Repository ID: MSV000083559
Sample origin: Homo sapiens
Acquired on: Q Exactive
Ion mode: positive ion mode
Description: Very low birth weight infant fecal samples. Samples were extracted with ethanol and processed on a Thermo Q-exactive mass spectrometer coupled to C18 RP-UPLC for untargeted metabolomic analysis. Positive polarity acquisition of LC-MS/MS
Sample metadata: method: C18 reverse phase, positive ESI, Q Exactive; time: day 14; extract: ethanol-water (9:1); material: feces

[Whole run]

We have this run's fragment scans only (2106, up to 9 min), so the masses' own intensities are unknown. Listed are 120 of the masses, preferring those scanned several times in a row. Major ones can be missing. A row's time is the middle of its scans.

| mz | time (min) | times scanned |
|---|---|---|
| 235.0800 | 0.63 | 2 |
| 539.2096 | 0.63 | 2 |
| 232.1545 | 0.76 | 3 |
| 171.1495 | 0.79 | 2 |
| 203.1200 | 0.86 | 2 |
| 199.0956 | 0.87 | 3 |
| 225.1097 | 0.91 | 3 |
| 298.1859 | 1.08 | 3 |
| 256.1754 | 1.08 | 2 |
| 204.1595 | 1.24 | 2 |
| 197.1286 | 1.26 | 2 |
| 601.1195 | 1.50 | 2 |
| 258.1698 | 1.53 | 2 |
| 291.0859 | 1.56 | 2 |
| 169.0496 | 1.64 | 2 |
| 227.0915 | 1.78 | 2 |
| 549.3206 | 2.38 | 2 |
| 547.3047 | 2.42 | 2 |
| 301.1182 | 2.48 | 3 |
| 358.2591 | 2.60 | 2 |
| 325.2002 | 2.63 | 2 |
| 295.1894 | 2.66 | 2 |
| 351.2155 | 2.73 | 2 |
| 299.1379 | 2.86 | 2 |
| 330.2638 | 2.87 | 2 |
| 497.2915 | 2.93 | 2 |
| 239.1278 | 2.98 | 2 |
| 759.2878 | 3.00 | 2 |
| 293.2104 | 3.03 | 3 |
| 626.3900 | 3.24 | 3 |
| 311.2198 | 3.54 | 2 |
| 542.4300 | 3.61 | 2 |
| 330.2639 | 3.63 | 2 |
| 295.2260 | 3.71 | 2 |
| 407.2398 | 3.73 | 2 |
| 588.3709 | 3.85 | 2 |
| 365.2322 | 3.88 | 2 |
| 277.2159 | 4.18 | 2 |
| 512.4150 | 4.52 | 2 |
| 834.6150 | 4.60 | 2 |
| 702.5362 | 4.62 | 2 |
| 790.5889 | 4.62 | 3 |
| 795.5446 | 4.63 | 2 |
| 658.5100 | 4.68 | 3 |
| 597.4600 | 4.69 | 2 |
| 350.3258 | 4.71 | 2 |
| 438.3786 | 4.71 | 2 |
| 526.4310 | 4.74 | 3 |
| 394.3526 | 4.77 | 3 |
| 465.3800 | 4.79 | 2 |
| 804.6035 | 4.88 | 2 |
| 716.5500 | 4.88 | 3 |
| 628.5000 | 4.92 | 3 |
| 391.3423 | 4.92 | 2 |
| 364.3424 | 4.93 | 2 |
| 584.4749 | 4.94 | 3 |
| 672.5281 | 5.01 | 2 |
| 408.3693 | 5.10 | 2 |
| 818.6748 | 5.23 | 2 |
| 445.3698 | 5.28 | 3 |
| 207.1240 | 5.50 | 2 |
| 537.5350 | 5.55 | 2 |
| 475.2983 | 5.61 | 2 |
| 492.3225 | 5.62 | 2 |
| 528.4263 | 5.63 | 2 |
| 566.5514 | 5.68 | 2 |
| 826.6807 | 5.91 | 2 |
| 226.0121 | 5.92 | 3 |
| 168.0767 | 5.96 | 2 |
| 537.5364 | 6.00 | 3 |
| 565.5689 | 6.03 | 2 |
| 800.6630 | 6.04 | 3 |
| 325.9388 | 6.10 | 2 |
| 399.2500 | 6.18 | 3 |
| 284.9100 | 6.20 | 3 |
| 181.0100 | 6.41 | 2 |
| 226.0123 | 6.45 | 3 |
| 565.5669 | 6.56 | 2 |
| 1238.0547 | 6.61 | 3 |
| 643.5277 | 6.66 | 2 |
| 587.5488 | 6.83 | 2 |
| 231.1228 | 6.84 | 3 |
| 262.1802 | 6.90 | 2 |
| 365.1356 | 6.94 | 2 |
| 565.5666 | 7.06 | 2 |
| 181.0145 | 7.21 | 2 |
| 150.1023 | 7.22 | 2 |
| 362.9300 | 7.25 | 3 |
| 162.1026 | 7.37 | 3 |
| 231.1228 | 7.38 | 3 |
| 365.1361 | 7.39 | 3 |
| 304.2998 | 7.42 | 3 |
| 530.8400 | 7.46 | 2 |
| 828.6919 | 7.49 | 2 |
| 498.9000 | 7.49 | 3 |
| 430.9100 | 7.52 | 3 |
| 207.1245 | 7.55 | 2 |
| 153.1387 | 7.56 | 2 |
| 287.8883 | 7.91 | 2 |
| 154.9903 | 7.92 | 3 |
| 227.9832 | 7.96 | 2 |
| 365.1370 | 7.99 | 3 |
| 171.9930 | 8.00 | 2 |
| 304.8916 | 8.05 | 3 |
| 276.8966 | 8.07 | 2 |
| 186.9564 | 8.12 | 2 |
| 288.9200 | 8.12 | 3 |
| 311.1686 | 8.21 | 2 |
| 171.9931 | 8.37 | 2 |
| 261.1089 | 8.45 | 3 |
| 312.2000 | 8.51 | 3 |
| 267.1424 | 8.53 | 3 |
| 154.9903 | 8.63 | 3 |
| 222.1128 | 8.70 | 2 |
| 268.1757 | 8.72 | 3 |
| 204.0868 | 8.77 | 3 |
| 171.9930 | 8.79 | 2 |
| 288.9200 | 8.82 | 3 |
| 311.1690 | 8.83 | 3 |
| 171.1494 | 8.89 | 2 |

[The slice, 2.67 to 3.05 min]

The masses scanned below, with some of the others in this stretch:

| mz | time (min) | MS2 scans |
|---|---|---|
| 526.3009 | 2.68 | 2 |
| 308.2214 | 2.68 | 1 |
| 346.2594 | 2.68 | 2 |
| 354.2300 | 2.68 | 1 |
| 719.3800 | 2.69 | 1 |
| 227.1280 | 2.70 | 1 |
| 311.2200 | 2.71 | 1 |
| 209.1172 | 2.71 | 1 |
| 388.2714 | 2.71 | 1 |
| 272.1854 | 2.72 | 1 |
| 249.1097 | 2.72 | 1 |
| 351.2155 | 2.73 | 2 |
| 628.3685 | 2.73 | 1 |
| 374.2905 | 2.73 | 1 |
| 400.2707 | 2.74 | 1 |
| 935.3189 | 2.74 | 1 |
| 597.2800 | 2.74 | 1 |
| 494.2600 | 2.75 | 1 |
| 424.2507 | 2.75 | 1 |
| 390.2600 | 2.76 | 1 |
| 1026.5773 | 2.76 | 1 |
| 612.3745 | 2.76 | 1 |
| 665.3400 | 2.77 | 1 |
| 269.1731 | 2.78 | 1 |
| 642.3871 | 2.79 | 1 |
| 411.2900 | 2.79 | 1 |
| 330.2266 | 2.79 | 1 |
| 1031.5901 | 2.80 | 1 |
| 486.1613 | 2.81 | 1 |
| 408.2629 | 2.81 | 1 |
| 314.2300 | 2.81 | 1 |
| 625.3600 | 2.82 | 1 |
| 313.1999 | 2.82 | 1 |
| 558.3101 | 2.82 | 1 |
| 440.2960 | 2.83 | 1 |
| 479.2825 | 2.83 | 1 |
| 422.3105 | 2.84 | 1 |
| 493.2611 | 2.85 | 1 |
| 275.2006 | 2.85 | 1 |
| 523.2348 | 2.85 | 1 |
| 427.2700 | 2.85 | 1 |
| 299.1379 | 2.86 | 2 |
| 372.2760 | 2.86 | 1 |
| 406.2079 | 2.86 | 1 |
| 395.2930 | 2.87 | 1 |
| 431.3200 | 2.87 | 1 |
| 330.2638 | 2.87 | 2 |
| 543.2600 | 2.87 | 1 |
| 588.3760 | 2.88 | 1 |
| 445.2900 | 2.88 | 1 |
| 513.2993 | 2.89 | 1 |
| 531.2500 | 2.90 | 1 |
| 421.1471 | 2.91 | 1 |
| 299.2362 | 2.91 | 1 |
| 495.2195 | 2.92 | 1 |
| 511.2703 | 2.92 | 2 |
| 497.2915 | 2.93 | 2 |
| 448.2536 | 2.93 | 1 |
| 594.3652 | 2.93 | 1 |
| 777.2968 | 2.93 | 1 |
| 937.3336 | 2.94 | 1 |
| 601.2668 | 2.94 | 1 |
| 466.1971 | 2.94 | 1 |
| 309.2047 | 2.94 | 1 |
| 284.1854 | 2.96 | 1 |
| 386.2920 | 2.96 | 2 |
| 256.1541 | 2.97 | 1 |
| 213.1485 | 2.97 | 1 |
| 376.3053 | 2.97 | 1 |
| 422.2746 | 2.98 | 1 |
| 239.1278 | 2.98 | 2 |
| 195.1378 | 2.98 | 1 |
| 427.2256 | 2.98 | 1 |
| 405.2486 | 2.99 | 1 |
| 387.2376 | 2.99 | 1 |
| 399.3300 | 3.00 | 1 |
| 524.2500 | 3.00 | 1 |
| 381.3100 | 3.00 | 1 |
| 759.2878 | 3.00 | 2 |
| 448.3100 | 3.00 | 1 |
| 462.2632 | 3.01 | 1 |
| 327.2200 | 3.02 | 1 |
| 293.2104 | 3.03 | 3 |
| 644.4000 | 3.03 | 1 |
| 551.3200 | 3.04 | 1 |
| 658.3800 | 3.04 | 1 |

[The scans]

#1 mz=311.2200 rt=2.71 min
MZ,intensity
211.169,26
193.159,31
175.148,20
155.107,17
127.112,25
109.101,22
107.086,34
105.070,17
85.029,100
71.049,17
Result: Composition C18H31O4+; not identified further. Estimated probability 1.00.
Peaks:
  71.049 C4H7O+
  85.029 C4H5O2+
  105.070 C8H9+
  107.086 C8H11+
  109.101 C8H13+
  127.112 C8H15O+ (loss of C10H16O3)
  155.107 C9H15O2+ (loss of C9H16O2)
  175.148 C13H19+ (loss of C5H12O4)
  193.159 C13H21O+ (loss of C5H10O3)
  211.169 C13H23O2+ (loss of C5H8O2)

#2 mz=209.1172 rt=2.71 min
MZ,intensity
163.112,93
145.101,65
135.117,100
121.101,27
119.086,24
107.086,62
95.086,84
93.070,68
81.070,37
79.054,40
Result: Composition C12H17O3+; not identified further. Estimated probability 1.00.
Peaks:
  79.054 C6H7+ (loss of C6H10O3)
  81.070 C6H9+ (loss of C6H8O3)
  93.070 C7H9+ (loss of C5H8O3)
  95.086 C7H11+ (loss of C5H6O3)
  107.086 C8H11+ (loss of C4H6O3)
  119.086 C9H11+ (loss of C3H6O3)
  121.101 C9H13+ (loss of C3H4O3)
  135.117 C10H15+ (loss of C2H2O3)
  145.101 C11H13+ (loss of CH2O2 + H2O)
  163.112 C11H15O+ (loss of CH2O2)

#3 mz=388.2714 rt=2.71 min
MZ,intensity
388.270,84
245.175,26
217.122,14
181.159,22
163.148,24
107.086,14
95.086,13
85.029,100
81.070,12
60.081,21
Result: Fragments are those of a acylcarnitine. Mass fits CAR 13:1;O2, C20H37NO6, as [M+H]+.
Peaks:
  60.081 C3H10N+
  81.070 C6H9+
  85.029 C4H5O2+
  95.086 C7H11+
  107.086 C8H11+
  163.148 C12H19+
  181.159 C12H21O+
  245.175 C13H25O4+ (loss of C7H13NO2)
  388.270 C20H38NO6+ (precursor)

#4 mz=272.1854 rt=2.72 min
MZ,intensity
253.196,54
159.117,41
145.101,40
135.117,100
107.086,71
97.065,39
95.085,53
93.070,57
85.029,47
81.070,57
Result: Composition C14H26NO4+; not identified further. Estimated probability 0.99.
Peaks:
  81.070 C6H9+ (loss of C8H17NO4)
  85.029 C4H5O2+ (loss of C10H21NO2)
  93.070 C7H9+ (loss of C7H17NO4)
  95.085 C7H11+ (loss of C7H15NO4)
  97.065 C6H9O+ (loss of C8H17NO3)
  107.086 C8H11+ (loss of C6H15NO4)
  135.117 C10H15+ (loss of C4H11NO4)
  145.101 C11H13+
  159.117 C12H15+

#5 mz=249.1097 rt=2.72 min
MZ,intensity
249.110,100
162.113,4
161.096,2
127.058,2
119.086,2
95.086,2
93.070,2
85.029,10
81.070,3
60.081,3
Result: Ion C12H18NaO4+, likely [M+Na]+ of C12H18O4; structure open. Estimated probability 0.96.
Peaks:
  81.070 C6H9+ (loss of C6H9NaO4)
  85.029 C4H5O2+ (loss of C8H13NaO2)
  93.070 C7H9+ (loss of C5H9NaO4)
  95.086 C7H11+ (loss of C5H7NaO4)
  119.086 C9H11+ (loss of C3H7NaO4)
  161.096 C11H13O+
  249.110 C12H18NaO4+ (precursor)

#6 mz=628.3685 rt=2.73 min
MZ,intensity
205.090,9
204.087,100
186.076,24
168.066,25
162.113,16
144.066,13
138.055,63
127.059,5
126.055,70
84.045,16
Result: Composition C32H54NO11+; not identified further. Estimated probability 0.98.
Peaks:
  84.045 C4H6NO+
  126.055 C6H8NO2+
  138.055 C7H8NO2+
  144.066 C6H10NO3+
  162.113 C7H16NO3+
  168.066 C8H10NO3+
  186.076 C8H12NO4+
  204.087 C8H14NO5+

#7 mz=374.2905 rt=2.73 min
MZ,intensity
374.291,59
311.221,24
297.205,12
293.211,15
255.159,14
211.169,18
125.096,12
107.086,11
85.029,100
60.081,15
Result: CAR 13:0;O, C20H39NO5, [M+H]+; acylcarnitine by its class-specific fragments.
Peaks:
  60.081 C3H10N+
  85.029 C4H5O2+
  107.086 C8H11+
  125.096 C8H13O+
  211.169 C13H23O2+ (loss of C7H17NO3)
  293.211 C18H29O3+
  297.205 C17H29O4+
  311.221 C18H31O4+
  374.291 C20H40NO5+ (precursor)

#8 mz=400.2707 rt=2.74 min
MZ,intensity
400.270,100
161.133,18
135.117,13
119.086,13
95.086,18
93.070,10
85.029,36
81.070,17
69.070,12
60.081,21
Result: Lipid: CAR 14:2;O2 (C21H37NO6, [M+H]+).
Peaks:
  60.081 C3H10N+
  69.070 C5H9+
  81.070 C6H9+
  85.029 C4H5O2+
  93.070 C7H9+
  95.086 C7H11+
  119.086 C9H11+
  135.117 C10H15+
  161.133 C12H17+
  400.270 C21H38NO6+ (precursor)

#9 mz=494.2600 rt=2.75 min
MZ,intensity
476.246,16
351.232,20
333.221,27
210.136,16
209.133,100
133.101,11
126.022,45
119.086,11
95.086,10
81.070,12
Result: Composition C26H40NO6S+; not identified further. Estimated probability 0.97. Likely class: Steroids and steroid derivatives.
Chance of each structure:
  CC(CCC(=O)NCCS(=O)(=O)O)C1CCC2C3C(O)CC4=CC(=O)CCC4(C)C3CC(O)C12C as [M+H-H2O]+ (in silico) (12%)
  CC(CCC(=O)NCCS(=O)(=O)O)C1CCC2C3C=CC4=CC(=O)CCC4(C)C3CC(O)C12C as [M+H]+ (in silico) (9%)
  other (79%)
Peaks:
  81.070 C6H9+
  95.086 C7H11+
  119.086 C9H11+
  126.022 C2H8NO3S+
  133.101 C10H13+
  209.133 C16H17+
  333.221 C24H29O+
  351.232 C24H31O2+
  476.246 C26H38NO5S+ (loss of H2O)

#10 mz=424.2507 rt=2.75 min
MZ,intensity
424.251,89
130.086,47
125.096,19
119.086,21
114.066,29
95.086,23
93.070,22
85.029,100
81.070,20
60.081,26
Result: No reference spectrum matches. Ranked ion formulas (unconfirmed): C23H38NO4S+ 0.59; C26H34NO4+ 0.09. If C23H38NO4S+: fragments: 130.086 C6H12NO2+, 125.096 C8H13O+, 119.086 C9H11+, 95.086 C7H11+, 93.070 C7H9+, 85.029 C4H5O2+, 81.070 C6H9+, 60.081 C3H10N+.

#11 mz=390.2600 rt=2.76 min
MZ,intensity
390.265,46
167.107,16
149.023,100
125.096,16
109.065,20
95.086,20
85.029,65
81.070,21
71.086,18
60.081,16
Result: Tentative composition C23H36NO4+. Estimated probability 0.60.
Peaks:
  60.081 C3H10N+
  71.086 C5H11+
  81.070 C6H9+
  85.029 C4H5O2+
  95.086 C7H11+
  109.065 C7H9O+
  125.096 C8H13O+
  149.023 C8H5O3+
  167.107 C10H15O2+
  390.265 C23H36NO4+ (precursor)

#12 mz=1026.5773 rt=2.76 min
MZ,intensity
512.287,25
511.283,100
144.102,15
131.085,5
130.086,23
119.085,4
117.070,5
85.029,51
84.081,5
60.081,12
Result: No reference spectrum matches. No confident formula. By mass alone: 85.029 C4H5O2+, 60.081 C3H10N+. Often a marker: 85.029 (the acylcarnitine marker); isomers are possible.

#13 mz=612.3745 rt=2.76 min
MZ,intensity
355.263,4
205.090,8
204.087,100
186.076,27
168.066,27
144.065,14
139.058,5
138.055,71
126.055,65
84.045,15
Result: Ion C32H54NO10+, likely [M+H]+ of C32H53NO10; structure open. Estimated probability 0.98. Likely class: Steroids and steroid derivatives.
Chance of each structure for C32H53NO10 [M+H]+:
  CC(=O)NC1C(OC2CCC3(C)C(C2)C(O)C(O)C2C4CCC(C(C)CCC(=O)O)C4(C)CCC23)OC(CO)C(O)C1O (17%)
  CC(=O)NC1C(OC2CCC3(C)C(C2)CC(O)C2C3CC(O)C3(C)C(C(C)CCC(=O)O)CCC23)OC(CO)C(O)C1O (11%)
  CC(=O)NC1C(OC2C(O)C3C4CCC(C(C)CCC(=O)O)C4(C)CCC3C3(C)CCC(O)CC23)OC(CO)C(O)C1O (in silico) (6%)
  other (66%)
Peaks:
  84.045 C4H6NO+
  126.055 C6H8NO2+
  138.055 C7H8NO2+
  144.065 C6H10NO3+
  168.066 C8H10NO3+
  186.076 C8H12NO4+
  204.087 C8H14NO5+

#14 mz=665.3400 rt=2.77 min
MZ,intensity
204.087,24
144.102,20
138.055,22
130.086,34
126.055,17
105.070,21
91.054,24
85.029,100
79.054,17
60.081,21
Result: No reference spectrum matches. No confident formula. By mass alone: 105.070 C8H9+, 91.054 C7H7+, 85.029 C4H5O2+, 79.054 C6H7+, 60.081 C3H10N+. Often a marker: 91.054 (benzyl or tropylium), 85.029 (the acylcarnitine marker); isomers are possible.

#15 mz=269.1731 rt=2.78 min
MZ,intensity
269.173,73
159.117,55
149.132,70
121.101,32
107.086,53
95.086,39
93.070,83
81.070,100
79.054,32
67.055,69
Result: Composition C15H25O4+; not identified further. Estimated probability 1.00.
Peaks:
  67.055 C5H7+
  79.054 C6H7+ (loss of C9H18O4)
  81.070 C6H9+ (loss of C9H16O4)
  93.070 C7H9+ (loss of C8H16O4)
  95.086 C7H11+ (loss of C8H14O4)
  107.086 C8H11+ (loss of C7H14O4)
  121.101 C9H13+ (loss of C6H12O4)
  149.132 C11H17+ (loss of C4H8O4)
  159.117 C12H15+
  269.173 C15H25O4+ (precursor)

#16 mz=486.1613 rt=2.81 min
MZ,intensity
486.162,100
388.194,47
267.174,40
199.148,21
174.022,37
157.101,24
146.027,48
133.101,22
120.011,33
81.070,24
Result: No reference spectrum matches. Ranked ion formulas (unconfirmed): C25H29ClN3O3S+ 0.11. By mass alone: 157.101 C12H13+, 133.101 C10H13+, 81.070 C6H9+.

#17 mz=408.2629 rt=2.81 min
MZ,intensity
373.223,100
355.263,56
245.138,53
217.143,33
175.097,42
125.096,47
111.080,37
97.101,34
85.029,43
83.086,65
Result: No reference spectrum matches. No confident formula. By mass alone: 97.101 C7H13+, 85.029 C4H5O2+, 83.086 C6H11+.

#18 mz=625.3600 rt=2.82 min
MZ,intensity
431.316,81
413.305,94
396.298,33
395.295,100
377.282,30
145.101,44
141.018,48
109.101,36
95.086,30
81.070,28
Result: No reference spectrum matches. No confident formula. By mass alone: 145.101 C11H13+, 109.101 C8H13+, 95.086 C7H11+, 81.070 C6H9+.

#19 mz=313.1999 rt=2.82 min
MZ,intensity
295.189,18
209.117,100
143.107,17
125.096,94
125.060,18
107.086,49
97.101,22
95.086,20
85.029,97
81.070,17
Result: Ion C17H29O5+, likely [M+H]+ of C17H28O5; structure open. Estimated probability 0.77.
Peaks:
  81.070 C6H9+
  85.029 C4H5O2+
  95.086 C7H11+
  97.101 C7H13+
  107.086 C8H11+
  125.060 C7H9O2+ (loss of C10H20O3)
  125.096 C8H13O+ (loss of C9H16O4)
  143.107 C8H15O2+ (loss of C9H14O3)
  209.117 C12H17O3+ (loss of C5H12O2)
  295.189 C17H27O4+ (loss of H2O)

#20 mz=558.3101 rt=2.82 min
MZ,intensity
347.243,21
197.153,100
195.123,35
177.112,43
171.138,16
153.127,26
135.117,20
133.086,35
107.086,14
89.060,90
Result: Tentative composition C24H48NO13+. Estimated probability 0.80.
Peaks:
  89.060 C4H9O2+
  107.086 C8H11+
  133.086 C6H13O3+
  135.117 C10H15+
  153.127 C10H17O+
  171.138 C10H19O2+
  177.112 C8H17O4+
  195.123 C8H19O5+
  197.153 C12H21O2+
  347.243 C18H35O6+

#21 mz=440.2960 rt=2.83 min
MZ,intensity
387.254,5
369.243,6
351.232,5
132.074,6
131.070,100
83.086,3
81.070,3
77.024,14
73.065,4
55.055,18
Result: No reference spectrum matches. No confident formula. By mass alone: 77.024 C2H5O3+, 55.055 C4H7+.

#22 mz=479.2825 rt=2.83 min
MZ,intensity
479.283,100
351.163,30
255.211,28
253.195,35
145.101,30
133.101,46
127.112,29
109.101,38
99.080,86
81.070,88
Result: Tentative composition C27H43O5S+. Estimated probability 0.56.
Peaks:
  81.070 C6H9+
  99.080 C6H11O+
  109.101 C8H13+
  127.112 C8H15O+
  133.101 C10H13+
  145.101 C11H13+
  253.195 C19H25+
  255.211 C19H27+
  351.163 C19H27O4S+ (loss of C8H16O)
  479.283 C27H43O5S+ (precursor)

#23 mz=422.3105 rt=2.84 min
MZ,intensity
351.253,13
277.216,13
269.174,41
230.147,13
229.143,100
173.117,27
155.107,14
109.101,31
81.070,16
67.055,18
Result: Likely the lipid MG 18:1;O3 (C21H40O7, [M+NH4]+). Estimated probability 0.73.
Peaks:
  67.055 C5H7+
  81.070 C6H9+
  109.101 C8H13+
  155.107 C9H15O2+
  173.117 C9H17O3+
  229.143 C12H21O4+
  277.216 C18H29O2+
  351.253 C21H35O4+

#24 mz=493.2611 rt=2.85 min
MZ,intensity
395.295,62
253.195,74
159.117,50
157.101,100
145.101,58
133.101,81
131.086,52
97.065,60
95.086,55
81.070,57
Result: Tentative composition C30H37O6+. The call may need more than this one scan. Estimated probability 0.55.
Peaks:
  81.070 C6H9+
  95.086 C7H11+
  97.065 C6H9O+
  131.086 C10H11+
  133.101 C10H13+
  145.101 C11H13+
  157.101 C12H13+
  159.117 C12H15+
  253.195 C19H25+

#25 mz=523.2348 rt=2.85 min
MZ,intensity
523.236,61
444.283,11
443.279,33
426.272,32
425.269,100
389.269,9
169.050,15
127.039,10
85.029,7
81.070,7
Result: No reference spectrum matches. No confident formula. Precursor loses SO3 to 443.279. By mass alone: 85.029 C4H5O2+, 81.070 C6H9+.

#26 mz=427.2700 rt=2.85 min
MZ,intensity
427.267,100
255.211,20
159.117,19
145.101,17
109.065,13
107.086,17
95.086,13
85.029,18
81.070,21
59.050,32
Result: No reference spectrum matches. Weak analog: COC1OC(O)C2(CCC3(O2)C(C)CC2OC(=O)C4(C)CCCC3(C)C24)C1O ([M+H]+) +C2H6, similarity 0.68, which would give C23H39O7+. Ranked ion formulas (unconfirmed): C24H35N4O3+ 0.08. By mass alone: 159.117 C12H15+, 145.101 C11H13+, 107.086 C8H11+, 95.086 C7H11+, 85.029 C4H5O2+, 81.070 C6H9+, 59.050 C3H7O+.

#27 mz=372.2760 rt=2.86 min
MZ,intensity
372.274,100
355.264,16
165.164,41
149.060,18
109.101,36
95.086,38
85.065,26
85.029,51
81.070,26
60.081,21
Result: acylcarnitine; CAR 13:1;O; C20H37NO5; [M+H]+.
Peaks:
  60.081 C3H10N+
  81.070 C6H9+
  85.029 C4H5O2+
  85.065 C5H9O+
  95.086 C7H11+
  109.101 C8H13+
  149.060 C9H9O2+
  165.164 C12H21+
  372.274 C20H38NO5+ (precursor)

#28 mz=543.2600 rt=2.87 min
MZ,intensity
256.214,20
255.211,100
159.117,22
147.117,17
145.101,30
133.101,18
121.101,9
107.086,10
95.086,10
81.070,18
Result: Tentative composition C27H43O9S+. Estimated probability 0.50.
Peaks:
  81.070 C6H9+
  95.086 C7H11+
  107.086 C8H11+
  121.101 C9H13+
  133.101 C10H13+
  145.101 C11H13+
  147.117 C11H15+
  159.117 C12H15+
  255.211 C19H27+

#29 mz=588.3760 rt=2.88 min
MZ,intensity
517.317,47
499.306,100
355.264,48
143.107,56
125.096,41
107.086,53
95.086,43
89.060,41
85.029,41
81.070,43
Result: Ion C30H54NO10+, likely [M+NH4]+ of C30H50O10; structure open. A better scan would help confirm this. Estimated probability 0.73.
Peaks:
  81.070 C6H9+
  85.029 C4H5O2+
  89.060 C4H9O2+
  95.086 C7H11+
  107.086 C8H11+
  125.096 C8H13O+
  143.107 C8H15O2+
  499.306 C30H43O6+
  517.317 C30H45O7+

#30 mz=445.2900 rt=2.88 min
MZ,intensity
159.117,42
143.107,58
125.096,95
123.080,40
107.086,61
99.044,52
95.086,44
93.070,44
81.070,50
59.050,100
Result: Tentative composition C22H41N2O7+. This ion alone may not settle the call. Estimated probability 0.83.
Peaks:
  59.050 C3H7O+
  81.070 C6H9+
  93.070 C7H9+
  95.086 C7H11+
  99.044 C5H7O2+
  107.086 C8H11+
  123.080 C8H11O+
  125.096 C8H13O+
  143.107 C8H15O2+
  159.117 C12H15+

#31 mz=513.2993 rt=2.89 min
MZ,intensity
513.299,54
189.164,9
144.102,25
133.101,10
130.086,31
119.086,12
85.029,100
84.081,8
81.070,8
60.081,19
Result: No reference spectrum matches. Ranked ion formulas (unconfirmed): C26H45N2O6S+ 0.28. By mass alone: 133.101 C10H13+, 119.086 C9H11+, 85.029 C4H5O2+, 84.081 C5H10N+, 81.070 C6H9+, 60.081 C3H10N+. Often a marker: 85.029 (the acylcarnitine marker); isomers are possible.

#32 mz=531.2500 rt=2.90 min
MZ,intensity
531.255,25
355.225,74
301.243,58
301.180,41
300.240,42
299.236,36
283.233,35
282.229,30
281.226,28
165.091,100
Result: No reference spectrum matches. No confident formula.

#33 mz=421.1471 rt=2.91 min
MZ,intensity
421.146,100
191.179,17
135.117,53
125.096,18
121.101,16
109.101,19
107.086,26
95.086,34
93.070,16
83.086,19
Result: Tentative composition C19H26NaO9+. This ion alone may not settle the call. Estimated probability 0.65.
Peaks:
  83.086 C6H11+
  93.070 C7H9+
  95.086 C7H11+
  107.086 C8H11+
  109.101 C8H13+
  121.101 C9H13+
  125.096 C8H13O+
  135.117 C10H15+
  191.179 C14H23+
  421.146 C19H26NaO9+ (precursor)

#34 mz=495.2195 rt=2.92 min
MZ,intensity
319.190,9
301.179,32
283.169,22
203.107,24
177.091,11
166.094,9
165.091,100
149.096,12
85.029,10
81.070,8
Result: Composition C25H35O10+; not identified further. Estimated probability 0.94.
Peaks:
  81.070 C6H9+
  85.029 C4H5O2+
  149.096 C10H13O+
  165.091 C10H13O2+
  177.091 C11H13O2+
  203.107 C13H15O2+
  283.169 C19H23O2+
  301.179 C19H25O3+ (loss of C6H10O7)
  319.190 C19H27O4+ (loss of C6H8O6)

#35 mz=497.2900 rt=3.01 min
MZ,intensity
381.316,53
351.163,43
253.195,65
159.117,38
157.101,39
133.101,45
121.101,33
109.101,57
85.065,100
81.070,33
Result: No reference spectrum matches. Ranked ion formulas (unconfirmed): C30H41O6+ 0.40. By mass alone: 159.117 C12H15+, 157.101 C12H13+, 133.101 C10H13+, 121.101 C9H13+, 109.101 C8H13+, 81.070 C6H9+.

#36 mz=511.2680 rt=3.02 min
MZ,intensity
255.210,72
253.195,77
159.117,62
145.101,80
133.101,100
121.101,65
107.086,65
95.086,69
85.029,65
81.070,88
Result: Tentative composition C27H43O7S+. Estimated probability 0.51.
Peaks:
  81.070 C6H9+
  85.029 C4H5O2+
  95.086 C7H11+
  107.086 C8H11+
  121.101 C9H13+
  133.101 C10H13+
  145.101 C11H13+
  159.117 C12H15+
  253.195 C19H25+
  255.210 C19H27+

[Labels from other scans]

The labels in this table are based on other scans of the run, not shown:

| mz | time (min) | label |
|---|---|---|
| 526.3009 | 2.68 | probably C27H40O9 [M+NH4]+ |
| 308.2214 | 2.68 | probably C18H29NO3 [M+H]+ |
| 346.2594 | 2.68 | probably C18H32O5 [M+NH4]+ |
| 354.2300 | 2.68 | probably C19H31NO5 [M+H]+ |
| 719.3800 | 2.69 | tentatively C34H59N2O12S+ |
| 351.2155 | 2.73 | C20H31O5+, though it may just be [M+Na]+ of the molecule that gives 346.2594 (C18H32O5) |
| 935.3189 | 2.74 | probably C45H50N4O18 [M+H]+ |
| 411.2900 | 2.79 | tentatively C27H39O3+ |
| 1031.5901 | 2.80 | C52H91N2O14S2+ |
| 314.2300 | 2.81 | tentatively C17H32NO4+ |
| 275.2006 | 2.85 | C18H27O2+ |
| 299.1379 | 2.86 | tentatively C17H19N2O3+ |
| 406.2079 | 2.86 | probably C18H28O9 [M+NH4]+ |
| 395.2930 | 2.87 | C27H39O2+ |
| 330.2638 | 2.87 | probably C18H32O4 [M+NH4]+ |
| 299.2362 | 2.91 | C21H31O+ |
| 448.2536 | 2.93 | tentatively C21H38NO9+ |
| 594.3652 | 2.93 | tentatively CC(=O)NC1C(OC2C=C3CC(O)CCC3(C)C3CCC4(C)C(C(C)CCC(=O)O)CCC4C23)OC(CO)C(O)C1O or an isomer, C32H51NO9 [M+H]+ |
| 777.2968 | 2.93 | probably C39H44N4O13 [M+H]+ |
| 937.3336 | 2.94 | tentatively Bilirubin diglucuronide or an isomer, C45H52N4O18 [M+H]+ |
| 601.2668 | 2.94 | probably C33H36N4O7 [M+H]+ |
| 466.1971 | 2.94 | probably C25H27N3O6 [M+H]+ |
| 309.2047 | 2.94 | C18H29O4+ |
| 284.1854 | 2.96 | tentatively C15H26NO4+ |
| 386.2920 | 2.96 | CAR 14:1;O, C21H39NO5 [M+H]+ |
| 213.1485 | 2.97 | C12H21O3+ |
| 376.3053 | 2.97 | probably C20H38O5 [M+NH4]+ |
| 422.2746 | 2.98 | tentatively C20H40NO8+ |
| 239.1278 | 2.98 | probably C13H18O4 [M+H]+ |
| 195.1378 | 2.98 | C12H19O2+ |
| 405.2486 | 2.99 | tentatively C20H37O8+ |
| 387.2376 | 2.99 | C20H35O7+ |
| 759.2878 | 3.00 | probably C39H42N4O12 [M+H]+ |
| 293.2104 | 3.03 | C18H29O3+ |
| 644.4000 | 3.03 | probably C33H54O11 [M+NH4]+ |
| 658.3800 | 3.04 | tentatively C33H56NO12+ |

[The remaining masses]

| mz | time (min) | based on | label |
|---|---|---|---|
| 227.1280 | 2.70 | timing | probably [M+H]+ of the molecule that gives 249.1097 (C12H18O4) |
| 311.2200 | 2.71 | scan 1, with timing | probably [M+H-H2O]+ of the molecule that gives 346.2594 (C18H32O5) |
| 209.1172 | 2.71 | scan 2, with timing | probably [M+H-H2O]+ of the molecule that gives 249.1097 (C12H18O4) |
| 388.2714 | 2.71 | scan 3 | CAR 13:1;O2, C20H37NO6 [M+H]+ |
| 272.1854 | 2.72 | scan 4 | C14H26NO4+ |
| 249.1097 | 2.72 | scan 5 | probably C12H18O4 [M+Na]+ |
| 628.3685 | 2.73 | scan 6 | C32H54NO11+ |
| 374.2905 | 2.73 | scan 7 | CAR 13:0;O, C20H39NO5 [M+H]+ |
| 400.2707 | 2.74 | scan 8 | CAR 14:2;O2, C21H37NO6 [M+H]+ |
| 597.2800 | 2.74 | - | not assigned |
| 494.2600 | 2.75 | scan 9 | C26H40NO6S+ |
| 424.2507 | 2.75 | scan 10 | not assigned |
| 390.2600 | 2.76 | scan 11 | tentatively C23H36NO4+ |
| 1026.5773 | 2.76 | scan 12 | not assigned |
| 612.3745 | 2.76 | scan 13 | probably C32H53NO10 [M+H]+ |
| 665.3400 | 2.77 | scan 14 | not assigned |
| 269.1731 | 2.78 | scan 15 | C15H25O4+ |
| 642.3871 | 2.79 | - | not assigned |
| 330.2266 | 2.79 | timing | probably [M+NH4]+ of the molecule that gives 313.1999 (C17H28O5) |
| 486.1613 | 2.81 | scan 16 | not assigned |
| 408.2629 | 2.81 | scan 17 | not assigned |
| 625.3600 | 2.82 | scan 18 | not assigned |
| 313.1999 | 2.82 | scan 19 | probably C17H28O5 [M+H]+ |
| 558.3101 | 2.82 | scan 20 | tentatively C24H48NO13+ |
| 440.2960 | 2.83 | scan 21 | not assigned |
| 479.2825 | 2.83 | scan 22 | tentatively C27H43O5S+ |
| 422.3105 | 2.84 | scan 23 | likely MG 18:1;O3, C21H40O7 [M+NH4]+ |
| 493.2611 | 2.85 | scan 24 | tentatively C30H37O6+ |
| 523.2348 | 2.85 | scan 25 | not assigned |
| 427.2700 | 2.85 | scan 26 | not assigned |
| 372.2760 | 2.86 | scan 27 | CAR 13:1;O, C20H37NO5 [M+H]+ |
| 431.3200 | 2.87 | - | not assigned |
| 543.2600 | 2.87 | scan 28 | tentatively C27H43O9S+ |
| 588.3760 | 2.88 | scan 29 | probably C30H50O10 [M+NH4]+ |
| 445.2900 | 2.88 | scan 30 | tentatively C22H41N2O7+ |
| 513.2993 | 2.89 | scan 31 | not assigned |
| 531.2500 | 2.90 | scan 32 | not assigned |
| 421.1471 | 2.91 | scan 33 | tentatively C19H26NaO9+ |
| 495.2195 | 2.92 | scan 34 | C25H35O10+ |
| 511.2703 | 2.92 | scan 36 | tentatively C27H43O7S+ |
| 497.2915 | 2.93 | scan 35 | not assigned |
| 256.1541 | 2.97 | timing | probably [M+NH4]+ of the molecule that gives 239.1278 (C13H18O4) |
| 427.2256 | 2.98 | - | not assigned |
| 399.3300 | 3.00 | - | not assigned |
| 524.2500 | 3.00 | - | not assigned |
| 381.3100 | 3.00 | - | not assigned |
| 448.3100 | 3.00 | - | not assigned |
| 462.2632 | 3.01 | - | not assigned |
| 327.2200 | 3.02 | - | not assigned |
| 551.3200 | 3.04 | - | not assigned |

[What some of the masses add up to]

- At 2.68 min, 2 masses probably come from one molecule, C18H32O5: 346.2594 [M+NH4]+ and 311.2200 [M+H-H2O]+.
- At 2.72 min, 3 masses probably come from one molecule, C12H18O4: 249.1097 [M+Na]+, 227.1280 [M+H]+ and 209.1172 [M+H-H2O]+.
- At 2.82 min, 2 masses probably come from one molecule, C17H28O5: 313.1999 [M+H]+ and 330.2266 [M+NH4]+.
- At 2.98 min, 2 masses probably come from one molecule, C13H18O4: 239.1278 [M+H]+ and 256.1541 [M+NH4]+.